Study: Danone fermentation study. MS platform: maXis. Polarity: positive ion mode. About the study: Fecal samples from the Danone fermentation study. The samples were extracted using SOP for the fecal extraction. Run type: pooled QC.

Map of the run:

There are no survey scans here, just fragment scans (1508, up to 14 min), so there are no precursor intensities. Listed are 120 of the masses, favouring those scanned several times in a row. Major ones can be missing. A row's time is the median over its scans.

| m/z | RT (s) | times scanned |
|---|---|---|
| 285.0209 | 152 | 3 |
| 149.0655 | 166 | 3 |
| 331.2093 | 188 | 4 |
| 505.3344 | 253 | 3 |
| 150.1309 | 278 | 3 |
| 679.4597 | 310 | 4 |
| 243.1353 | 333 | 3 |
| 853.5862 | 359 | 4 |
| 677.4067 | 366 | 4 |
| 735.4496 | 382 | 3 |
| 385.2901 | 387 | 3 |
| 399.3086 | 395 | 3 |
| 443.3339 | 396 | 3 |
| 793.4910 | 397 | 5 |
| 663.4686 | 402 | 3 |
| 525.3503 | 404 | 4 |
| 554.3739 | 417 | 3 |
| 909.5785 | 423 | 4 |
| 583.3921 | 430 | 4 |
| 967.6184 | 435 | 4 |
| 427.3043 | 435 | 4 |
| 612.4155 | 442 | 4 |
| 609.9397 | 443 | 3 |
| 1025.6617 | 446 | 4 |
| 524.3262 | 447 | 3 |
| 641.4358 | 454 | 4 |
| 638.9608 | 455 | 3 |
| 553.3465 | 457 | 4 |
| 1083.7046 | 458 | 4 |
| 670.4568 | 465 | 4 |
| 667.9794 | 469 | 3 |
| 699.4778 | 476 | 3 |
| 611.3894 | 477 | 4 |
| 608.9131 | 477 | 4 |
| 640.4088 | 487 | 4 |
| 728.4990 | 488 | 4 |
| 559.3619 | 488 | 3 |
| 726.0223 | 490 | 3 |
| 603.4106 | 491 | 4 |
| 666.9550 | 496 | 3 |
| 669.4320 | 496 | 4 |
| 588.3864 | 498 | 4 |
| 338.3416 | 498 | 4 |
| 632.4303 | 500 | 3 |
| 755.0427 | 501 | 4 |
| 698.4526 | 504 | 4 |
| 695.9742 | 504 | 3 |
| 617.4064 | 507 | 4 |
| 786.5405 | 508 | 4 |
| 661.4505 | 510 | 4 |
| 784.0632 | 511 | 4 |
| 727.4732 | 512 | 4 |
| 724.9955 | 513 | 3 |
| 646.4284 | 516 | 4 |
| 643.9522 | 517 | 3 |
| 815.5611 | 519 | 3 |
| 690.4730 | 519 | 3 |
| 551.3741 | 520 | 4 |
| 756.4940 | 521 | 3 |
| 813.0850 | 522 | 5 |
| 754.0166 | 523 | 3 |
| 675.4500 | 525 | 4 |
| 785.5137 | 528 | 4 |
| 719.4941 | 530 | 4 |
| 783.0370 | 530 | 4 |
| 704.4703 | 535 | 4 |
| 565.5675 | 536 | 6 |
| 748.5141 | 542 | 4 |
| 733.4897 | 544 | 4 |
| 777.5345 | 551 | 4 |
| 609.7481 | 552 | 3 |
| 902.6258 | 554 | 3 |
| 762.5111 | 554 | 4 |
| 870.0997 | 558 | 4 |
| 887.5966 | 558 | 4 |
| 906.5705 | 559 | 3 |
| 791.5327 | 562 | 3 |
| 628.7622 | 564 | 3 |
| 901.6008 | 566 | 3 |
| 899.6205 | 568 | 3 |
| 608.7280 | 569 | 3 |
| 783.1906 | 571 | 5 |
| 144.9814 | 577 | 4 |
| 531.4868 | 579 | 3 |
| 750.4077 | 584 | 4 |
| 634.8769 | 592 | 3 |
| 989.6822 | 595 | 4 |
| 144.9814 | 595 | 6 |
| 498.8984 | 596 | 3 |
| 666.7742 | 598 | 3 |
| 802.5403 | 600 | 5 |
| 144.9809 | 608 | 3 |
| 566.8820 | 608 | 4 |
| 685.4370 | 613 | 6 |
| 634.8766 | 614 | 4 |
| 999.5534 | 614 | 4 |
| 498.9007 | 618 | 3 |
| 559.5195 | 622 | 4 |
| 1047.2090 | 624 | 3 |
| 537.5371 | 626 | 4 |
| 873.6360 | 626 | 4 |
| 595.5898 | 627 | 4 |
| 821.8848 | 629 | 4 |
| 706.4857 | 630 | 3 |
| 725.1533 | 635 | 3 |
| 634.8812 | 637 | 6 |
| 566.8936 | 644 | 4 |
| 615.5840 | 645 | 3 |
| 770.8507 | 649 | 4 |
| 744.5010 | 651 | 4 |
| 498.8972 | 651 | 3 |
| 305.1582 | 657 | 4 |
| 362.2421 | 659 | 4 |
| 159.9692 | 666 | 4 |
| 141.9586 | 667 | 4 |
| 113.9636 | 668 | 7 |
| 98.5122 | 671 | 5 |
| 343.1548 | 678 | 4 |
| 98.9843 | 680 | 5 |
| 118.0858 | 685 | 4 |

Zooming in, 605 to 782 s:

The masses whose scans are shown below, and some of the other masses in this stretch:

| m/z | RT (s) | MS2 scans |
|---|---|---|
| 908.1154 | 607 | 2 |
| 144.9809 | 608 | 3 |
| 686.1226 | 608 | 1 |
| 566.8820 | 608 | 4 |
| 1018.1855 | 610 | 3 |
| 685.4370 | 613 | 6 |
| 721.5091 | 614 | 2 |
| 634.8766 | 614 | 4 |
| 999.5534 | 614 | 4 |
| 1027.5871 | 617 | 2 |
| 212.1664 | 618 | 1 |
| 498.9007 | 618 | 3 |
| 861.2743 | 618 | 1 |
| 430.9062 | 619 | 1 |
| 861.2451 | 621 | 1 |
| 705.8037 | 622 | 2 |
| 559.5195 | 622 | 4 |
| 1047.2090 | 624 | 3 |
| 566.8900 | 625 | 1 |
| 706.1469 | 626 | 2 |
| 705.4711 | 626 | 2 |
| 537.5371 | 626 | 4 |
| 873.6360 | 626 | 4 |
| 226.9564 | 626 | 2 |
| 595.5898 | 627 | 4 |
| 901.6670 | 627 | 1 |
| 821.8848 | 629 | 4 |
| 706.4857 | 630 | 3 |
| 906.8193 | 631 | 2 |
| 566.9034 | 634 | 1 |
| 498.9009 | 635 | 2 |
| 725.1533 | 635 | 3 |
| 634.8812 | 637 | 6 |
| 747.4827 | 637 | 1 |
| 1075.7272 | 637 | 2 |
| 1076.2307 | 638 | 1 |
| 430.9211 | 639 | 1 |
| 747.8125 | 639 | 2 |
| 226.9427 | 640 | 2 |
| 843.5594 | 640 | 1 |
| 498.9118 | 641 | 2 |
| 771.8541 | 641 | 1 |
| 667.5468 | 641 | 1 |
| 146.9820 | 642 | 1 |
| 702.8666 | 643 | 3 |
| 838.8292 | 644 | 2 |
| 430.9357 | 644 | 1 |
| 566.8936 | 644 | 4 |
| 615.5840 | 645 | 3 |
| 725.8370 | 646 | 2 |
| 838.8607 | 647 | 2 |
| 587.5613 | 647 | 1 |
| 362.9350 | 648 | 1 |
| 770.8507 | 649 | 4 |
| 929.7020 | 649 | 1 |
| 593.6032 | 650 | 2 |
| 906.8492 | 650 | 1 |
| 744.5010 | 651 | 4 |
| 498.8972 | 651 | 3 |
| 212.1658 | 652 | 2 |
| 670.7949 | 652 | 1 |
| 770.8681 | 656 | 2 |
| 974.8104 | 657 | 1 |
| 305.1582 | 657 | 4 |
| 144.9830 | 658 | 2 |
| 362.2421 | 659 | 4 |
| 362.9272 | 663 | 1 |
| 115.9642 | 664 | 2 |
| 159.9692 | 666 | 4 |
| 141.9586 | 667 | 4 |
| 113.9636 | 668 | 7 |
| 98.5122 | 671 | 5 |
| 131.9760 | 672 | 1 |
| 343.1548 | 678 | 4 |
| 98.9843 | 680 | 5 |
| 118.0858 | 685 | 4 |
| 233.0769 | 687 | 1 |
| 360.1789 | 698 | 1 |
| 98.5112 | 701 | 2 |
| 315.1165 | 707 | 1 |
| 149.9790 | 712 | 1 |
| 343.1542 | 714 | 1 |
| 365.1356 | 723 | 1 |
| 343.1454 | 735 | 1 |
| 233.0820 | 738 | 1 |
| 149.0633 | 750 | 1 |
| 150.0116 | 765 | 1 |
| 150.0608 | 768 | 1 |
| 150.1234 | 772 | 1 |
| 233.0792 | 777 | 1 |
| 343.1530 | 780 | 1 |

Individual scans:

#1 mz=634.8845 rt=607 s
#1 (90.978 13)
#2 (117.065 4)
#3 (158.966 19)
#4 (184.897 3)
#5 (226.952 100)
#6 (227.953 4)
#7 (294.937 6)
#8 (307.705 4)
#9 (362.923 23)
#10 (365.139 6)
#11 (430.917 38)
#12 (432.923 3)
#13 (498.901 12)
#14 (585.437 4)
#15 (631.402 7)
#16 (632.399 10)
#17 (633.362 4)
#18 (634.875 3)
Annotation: Likely inorganic or metal-containing ion. (p = 0.80)

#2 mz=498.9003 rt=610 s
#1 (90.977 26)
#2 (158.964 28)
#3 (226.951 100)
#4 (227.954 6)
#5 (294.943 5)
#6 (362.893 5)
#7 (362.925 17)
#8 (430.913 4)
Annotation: Likely salt cluster ion. (p = 0.80)

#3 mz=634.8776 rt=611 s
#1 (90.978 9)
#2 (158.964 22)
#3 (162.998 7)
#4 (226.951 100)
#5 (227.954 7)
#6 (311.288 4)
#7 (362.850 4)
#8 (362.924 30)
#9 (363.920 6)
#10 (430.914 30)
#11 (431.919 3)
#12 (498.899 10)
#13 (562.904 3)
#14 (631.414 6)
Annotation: Likely salt cluster ion. (p = 0.80)

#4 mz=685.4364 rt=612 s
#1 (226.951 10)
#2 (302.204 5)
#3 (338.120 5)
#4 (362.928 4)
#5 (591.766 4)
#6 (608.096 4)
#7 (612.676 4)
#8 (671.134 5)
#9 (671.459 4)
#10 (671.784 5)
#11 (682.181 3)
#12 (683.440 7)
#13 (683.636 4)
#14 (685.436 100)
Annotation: Best ion formula, uncertain: C42H63NaO4P+. This ion alone may not settle the call.

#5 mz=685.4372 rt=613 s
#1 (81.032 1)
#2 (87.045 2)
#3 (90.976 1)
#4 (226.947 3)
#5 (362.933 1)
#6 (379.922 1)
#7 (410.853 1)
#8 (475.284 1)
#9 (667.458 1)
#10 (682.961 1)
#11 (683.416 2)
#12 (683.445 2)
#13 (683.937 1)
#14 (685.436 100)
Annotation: Composition C42H63NaO4P+; not identified further. This ion alone may not settle the call.

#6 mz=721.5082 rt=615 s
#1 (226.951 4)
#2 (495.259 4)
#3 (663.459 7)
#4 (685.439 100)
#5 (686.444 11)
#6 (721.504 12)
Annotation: Best ion formula, uncertain: C44H70N2O4P+. This ion alone may not settle the call. Much of the strong signal is not assigned to this ion.

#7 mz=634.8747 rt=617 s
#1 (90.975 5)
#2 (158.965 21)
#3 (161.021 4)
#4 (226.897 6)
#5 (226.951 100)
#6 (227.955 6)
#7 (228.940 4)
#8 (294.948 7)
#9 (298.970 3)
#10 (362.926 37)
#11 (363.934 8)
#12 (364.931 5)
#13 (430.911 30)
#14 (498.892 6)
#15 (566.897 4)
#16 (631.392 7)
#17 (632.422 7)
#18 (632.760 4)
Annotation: Likely salt cluster ion. (p = 0.80)

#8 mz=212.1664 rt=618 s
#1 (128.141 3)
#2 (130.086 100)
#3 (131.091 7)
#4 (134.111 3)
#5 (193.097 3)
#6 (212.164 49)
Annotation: Likely formula C12H21NO2 ([M+H]+, ion C12H22NO2+). (p = 0.83).
Annotated peaks: 212.164: precursor | 130.086: C6H12NO2+

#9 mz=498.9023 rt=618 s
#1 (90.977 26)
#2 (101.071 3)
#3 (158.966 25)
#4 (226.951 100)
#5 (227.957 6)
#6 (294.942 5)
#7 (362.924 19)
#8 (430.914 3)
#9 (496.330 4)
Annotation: Likely salt cluster ion. (p = 0.80)

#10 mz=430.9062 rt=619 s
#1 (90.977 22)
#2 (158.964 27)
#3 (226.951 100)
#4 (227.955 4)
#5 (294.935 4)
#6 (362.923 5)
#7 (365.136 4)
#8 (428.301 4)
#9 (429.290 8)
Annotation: Likely inorganic or metal-containing ion. (p = 0.80)

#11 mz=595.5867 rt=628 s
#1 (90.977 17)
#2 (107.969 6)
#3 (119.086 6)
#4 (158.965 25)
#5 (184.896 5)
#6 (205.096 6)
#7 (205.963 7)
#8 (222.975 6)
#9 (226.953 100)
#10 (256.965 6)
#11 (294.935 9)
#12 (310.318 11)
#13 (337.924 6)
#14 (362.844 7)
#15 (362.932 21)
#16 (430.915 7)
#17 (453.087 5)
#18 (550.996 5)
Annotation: Likely inorganic or metal-containing ion. (p = 0.65)

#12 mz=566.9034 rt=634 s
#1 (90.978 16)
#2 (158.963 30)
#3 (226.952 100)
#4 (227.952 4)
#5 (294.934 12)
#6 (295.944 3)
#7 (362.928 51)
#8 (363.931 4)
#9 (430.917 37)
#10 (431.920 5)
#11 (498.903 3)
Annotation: Likely inorganic or metal-containing ion. (p = 0.80)

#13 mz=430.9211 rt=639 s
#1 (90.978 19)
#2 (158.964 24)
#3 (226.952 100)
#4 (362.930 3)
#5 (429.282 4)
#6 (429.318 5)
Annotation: Likely inorganic or metal-containing ion. (p = 0.80)

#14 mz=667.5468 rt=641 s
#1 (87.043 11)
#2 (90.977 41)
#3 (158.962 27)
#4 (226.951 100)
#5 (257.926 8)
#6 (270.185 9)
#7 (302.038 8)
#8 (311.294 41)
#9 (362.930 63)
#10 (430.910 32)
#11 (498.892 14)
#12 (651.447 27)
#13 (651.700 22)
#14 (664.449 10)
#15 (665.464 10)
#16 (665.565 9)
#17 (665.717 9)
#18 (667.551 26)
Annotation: Likely inorganic or metal-containing ion. (p = 0.65)

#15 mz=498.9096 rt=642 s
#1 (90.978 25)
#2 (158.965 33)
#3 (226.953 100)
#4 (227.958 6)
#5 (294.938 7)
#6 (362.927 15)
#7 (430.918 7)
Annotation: Likely inorganic or metal-containing ion. (p = 0.80)

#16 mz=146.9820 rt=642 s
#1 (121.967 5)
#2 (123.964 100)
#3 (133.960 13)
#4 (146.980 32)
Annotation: Likely inorganic or metal-containing ion. (p = 0.80)

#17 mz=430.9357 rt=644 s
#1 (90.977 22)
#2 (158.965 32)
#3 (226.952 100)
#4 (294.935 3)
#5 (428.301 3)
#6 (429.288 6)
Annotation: Likely inorganic or metal-containing ion. (p = 0.80)

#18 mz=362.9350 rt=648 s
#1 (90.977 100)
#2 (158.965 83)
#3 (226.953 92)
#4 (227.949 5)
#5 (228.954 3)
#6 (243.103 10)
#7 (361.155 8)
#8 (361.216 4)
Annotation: Probably not a sample metabolite as such: salt cluster ion, C2H9O10SNa6+. (p = 0.97)

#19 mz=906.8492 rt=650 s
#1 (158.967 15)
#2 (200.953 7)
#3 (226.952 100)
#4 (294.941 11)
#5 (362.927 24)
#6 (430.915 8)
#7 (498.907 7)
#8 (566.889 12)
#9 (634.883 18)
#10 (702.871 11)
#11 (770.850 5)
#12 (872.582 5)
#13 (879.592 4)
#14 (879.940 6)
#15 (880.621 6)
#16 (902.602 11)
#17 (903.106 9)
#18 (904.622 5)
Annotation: Best ion formula, uncertain: C57H112NO6+. Much of the strong signal is not assigned to this ion.

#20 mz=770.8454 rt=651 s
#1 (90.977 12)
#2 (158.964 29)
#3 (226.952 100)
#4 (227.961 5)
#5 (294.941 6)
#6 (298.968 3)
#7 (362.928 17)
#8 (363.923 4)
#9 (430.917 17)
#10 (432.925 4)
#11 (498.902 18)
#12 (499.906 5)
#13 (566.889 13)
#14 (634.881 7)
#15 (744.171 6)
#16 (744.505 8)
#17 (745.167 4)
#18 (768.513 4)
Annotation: Likely salt cluster ion. A better scan would help confirm this. (p = 0.86)

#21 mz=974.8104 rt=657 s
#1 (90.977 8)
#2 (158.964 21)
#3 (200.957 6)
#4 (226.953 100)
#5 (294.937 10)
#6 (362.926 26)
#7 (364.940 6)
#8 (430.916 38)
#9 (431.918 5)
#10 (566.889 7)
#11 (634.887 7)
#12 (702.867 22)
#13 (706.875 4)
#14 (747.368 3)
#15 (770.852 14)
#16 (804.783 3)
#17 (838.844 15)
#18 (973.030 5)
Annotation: Best ion formula, uncertain: C63H108NO6+. A better scan would help confirm this. Much of the strong signal is not assigned to this ion.

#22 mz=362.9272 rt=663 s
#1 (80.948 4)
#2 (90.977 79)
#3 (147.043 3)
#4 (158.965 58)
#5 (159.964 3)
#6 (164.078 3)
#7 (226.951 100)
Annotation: Likely salt cluster ion. (p = 0.80)

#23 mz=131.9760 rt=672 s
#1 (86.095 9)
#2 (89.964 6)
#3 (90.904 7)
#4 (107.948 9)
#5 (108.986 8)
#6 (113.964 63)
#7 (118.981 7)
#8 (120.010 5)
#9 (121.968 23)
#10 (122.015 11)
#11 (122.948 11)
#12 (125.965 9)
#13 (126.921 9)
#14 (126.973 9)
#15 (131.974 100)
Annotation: Likely inorganic or metal-containing ion. (p = 0.65)

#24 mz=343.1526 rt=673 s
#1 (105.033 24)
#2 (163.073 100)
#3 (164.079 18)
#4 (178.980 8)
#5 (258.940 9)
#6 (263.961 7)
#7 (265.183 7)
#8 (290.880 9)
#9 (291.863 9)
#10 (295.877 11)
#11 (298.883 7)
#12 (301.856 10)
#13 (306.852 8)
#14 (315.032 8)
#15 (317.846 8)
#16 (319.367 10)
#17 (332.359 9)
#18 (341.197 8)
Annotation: Best ion formula, uncertain: C20H23O5+. Much of the strong signal is not assigned to this ion.

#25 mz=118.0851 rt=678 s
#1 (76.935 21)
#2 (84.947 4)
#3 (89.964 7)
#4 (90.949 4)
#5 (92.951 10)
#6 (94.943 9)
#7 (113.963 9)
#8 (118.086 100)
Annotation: Likely inorganic or metal-containing ion. A better scan would help confirm this. (p = 0.59)

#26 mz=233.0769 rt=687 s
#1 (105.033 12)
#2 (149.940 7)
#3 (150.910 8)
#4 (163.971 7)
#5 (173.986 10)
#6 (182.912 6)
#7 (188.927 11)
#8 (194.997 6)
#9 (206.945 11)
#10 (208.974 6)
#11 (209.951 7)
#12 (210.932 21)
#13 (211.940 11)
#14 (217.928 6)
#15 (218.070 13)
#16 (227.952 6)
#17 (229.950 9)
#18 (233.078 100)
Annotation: Best ion formula, uncertain: C11H14NaO4+. This ion alone may not settle the call.

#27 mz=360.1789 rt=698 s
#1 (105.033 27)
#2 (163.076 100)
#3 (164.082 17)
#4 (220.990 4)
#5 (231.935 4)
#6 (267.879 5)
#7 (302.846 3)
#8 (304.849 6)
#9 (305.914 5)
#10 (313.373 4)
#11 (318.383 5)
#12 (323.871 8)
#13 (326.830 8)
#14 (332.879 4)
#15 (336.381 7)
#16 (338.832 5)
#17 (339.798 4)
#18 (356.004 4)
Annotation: Best ion formula, uncertain: C20H26NO5+. A better scan would help confirm this.

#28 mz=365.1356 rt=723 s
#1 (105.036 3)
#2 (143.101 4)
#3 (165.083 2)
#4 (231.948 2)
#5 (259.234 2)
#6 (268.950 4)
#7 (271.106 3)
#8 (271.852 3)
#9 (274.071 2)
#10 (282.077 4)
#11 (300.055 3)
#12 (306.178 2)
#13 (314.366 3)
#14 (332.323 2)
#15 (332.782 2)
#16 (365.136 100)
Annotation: Composition C20H22NaO5+; not identified further. This ion alone may not settle the call.

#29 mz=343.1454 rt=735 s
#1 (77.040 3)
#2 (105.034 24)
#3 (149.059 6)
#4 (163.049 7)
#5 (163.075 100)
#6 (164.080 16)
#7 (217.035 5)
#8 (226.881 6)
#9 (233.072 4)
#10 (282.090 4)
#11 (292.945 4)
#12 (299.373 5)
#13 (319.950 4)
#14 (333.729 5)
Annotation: Best ion formula, uncertain: C19H20FN2O3+. This ion alone may not settle the call. (p = 0.68).
Annotated peaks: 233.072: C12H10FN2O2+ | 163.075: C10H11O2+ | 149.059: C9H9O2+

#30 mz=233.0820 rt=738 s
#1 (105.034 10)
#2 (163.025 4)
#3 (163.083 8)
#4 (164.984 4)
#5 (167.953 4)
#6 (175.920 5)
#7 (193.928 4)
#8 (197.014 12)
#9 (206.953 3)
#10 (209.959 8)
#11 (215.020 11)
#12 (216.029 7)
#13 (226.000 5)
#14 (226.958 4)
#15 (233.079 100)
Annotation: Best ion formula, uncertain: C13H13O4+. A better scan would help confirm this.

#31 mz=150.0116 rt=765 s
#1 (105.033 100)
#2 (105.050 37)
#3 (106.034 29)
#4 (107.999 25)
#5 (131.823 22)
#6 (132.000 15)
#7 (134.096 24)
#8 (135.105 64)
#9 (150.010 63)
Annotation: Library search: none. No confident formula. Precursor loses H2O to 132.000.

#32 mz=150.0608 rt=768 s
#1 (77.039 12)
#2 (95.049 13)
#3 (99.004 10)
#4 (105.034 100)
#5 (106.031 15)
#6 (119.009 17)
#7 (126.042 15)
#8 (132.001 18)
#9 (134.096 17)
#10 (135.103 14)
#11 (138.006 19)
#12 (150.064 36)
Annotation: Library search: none. No confident formula.

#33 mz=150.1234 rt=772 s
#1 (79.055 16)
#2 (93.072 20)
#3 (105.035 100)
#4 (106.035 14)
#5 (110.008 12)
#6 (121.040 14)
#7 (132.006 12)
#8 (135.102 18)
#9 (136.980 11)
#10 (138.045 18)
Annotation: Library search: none. No confident formula.

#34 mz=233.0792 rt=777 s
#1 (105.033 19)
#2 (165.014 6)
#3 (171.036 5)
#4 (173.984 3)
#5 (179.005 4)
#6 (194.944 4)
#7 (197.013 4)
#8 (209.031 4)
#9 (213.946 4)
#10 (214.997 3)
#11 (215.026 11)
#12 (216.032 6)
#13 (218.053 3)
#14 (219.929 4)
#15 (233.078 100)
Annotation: Best ion formula, uncertain: C11H14NaO4+. A better scan would help confirm this.

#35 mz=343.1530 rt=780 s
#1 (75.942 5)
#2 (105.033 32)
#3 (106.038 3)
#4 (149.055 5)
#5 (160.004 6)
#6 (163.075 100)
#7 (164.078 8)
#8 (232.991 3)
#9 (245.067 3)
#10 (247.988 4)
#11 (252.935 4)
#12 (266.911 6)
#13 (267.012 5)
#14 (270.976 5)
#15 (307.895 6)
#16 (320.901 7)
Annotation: [M+H]+ of C20H22O5; best candidate, uncertain: Di(propylene glycol) dibenzoate, CC(COCC(C)OC(=O)c1ccccc1)OC(=O)c1ccccc1. (p = 0.63). Class: Benzene and substituted derivatives. A better scan would help confirm this.
Structure candidates for C20H22O5 [M+H]+, most likely first: Di(propylene glycol) dibenzoate, CC(COCC(C)OC(=O)c1ccccc1)OC(=O)c1ccccc1 (63%) | 2-(2-benzoyloxypropoxy)propyl benzoate, CC(COC(=O)c1ccccc1)OCC(C)OC(=O)c1ccccc1 (8%) | 3-(3-benzoyloxypropoxy)propyl benzoate, O=C(OCCCOCCCOC(=O)c1ccccc1)c1ccccc1 (7%) | 2-(1-benzoyloxypropan-2-yloxy)propyl benzoate, CC(COC(=O)c1ccccc1)OC(C)COC(=O)c1ccccc1 (7%) | none of these (15%)
Annotated peaks: 163.075: C10H11O2+ | 105.033: C7H5O+

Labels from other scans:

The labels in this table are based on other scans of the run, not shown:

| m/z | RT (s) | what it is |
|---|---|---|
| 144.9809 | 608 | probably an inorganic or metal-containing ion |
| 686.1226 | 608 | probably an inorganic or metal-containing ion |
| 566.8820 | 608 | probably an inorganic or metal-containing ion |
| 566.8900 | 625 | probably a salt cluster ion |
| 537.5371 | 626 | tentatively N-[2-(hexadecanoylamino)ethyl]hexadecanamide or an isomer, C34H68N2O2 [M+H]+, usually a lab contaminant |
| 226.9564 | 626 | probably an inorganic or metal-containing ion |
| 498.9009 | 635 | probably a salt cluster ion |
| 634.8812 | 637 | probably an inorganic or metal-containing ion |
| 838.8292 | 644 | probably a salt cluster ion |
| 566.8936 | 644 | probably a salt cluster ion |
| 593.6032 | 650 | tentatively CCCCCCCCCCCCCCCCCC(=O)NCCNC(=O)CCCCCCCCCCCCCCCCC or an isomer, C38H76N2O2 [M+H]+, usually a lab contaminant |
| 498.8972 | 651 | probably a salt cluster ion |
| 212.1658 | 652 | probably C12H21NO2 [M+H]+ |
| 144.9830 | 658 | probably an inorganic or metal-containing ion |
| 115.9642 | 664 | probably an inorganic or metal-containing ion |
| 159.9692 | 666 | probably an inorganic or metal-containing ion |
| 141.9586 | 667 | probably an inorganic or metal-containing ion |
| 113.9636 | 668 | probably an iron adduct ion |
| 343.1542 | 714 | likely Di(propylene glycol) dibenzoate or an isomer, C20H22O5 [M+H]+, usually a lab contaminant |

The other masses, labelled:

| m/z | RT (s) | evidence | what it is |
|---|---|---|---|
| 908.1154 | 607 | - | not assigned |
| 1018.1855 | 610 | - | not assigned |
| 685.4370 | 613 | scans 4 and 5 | tentatively C42H63NaO4P+ |
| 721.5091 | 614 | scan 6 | tentatively C44H70N2O4P+ (the spectrum may be mixed) |
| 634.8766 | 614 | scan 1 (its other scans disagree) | probably an inorganic or metal-containing ion |
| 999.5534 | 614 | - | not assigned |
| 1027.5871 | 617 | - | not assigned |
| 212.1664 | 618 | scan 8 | probably C12H21NO2 [M+H]+ |
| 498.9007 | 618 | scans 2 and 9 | probably a salt cluster ion |
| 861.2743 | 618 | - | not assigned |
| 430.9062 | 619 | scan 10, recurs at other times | probably an inorganic or metal-containing ion (perhaps background, or a peak's tail) |
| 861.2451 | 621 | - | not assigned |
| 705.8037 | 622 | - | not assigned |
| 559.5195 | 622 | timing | probably [M+Na]+ of the molecule that gives 537.5371 (tentatively N-[2-(hexadecanoylamino)ethyl]hexadecanamide or an isomer), usually a lab contaminant |
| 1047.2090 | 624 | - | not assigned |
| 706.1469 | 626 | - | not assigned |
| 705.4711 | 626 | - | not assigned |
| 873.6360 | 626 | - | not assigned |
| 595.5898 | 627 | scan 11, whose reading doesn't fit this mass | not assigned |
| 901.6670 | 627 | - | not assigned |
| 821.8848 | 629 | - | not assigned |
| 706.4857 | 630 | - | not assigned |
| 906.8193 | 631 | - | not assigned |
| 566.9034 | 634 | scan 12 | probably an inorganic or metal-containing ion |
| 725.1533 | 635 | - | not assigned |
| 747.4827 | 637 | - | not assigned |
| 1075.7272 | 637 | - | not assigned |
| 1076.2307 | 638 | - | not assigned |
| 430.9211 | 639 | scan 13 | probably an inorganic or metal-containing ion |
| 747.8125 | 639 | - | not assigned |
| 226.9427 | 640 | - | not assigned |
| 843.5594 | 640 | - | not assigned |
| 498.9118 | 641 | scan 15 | probably an inorganic or metal-containing ion |
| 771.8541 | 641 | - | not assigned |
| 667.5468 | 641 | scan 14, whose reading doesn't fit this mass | not assigned |
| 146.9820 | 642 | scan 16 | probably an inorganic or metal-containing ion |
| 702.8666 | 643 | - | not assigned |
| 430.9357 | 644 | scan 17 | probably an inorganic or metal-containing ion |
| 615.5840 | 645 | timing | probably [M+Na]+ of the molecule that gives 593.6032 (C38H76N2O2), usually a lab contaminant |
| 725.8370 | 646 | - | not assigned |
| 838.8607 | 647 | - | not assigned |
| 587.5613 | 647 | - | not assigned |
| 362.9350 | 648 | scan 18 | probably a salt cluster ion |
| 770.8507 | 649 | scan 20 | probably a salt cluster ion |
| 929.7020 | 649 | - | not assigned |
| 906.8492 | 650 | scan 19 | tentatively C57H112NO6+ (the spectrum may be mixed) |
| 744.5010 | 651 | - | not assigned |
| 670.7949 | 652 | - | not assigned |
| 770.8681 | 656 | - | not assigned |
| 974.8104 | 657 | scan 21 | tentatively C63H108NO6+ (the spectrum may be mixed) |
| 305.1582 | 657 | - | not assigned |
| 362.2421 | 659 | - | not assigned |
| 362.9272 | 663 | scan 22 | probably a salt cluster ion |
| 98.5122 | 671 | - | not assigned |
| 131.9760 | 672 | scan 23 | probably an inorganic or metal-containing ion |
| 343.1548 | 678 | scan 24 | tentatively C20H23O5+ (the spectrum may be mixed) |
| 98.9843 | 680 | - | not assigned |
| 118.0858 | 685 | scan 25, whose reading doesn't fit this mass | not assigned |
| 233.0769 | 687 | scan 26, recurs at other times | tentatively C11H14NaO4+ (perhaps background, or a peak's tail) |
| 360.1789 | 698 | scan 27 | tentatively C20H26NO5+ |
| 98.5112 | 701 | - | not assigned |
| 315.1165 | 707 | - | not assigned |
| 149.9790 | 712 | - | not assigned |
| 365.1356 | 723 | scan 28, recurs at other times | probably C20H22NaO5+ (perhaps background, or a peak's tail) |
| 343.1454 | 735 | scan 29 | tentatively C19H20FN2O3+ |
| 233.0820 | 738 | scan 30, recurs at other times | tentatively C13H13O4+ (perhaps background, or a peak's tail) |
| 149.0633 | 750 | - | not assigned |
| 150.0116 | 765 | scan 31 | not assigned |
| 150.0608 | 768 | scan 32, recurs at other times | not assigned (perhaps background, or a peak's tail) |
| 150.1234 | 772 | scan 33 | not assigned |
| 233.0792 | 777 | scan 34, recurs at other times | tentatively C11H14NaO4+ (perhaps background, or a peak's tail) |
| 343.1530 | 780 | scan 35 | tentatively Di(propylene glycol) dibenzoate, C20H22O5 [M+H]+, usually a lab contaminant |

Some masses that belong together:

- At 626 s, 2 masses probably come from one molecule, tentatively N-[2-(hexadecanoylamino)ethyl]hexadecanamide or an isomer (C34H68N2O2), usually a lab contaminant: 537.5371 [M+H]+ and 559.5195 [M+Na]+.
- At 650 s, 2 masses probably come from one molecule, tentatively CCCCCCCCCCCCCCCCCC(=O)NCCNC(=O)CCCCCCCCCCCCCCCCC or an isomer (C38H76N2O2), usually a lab contaminant: 593.6032 [M+H]+ and 615.5840 [M+Na]+.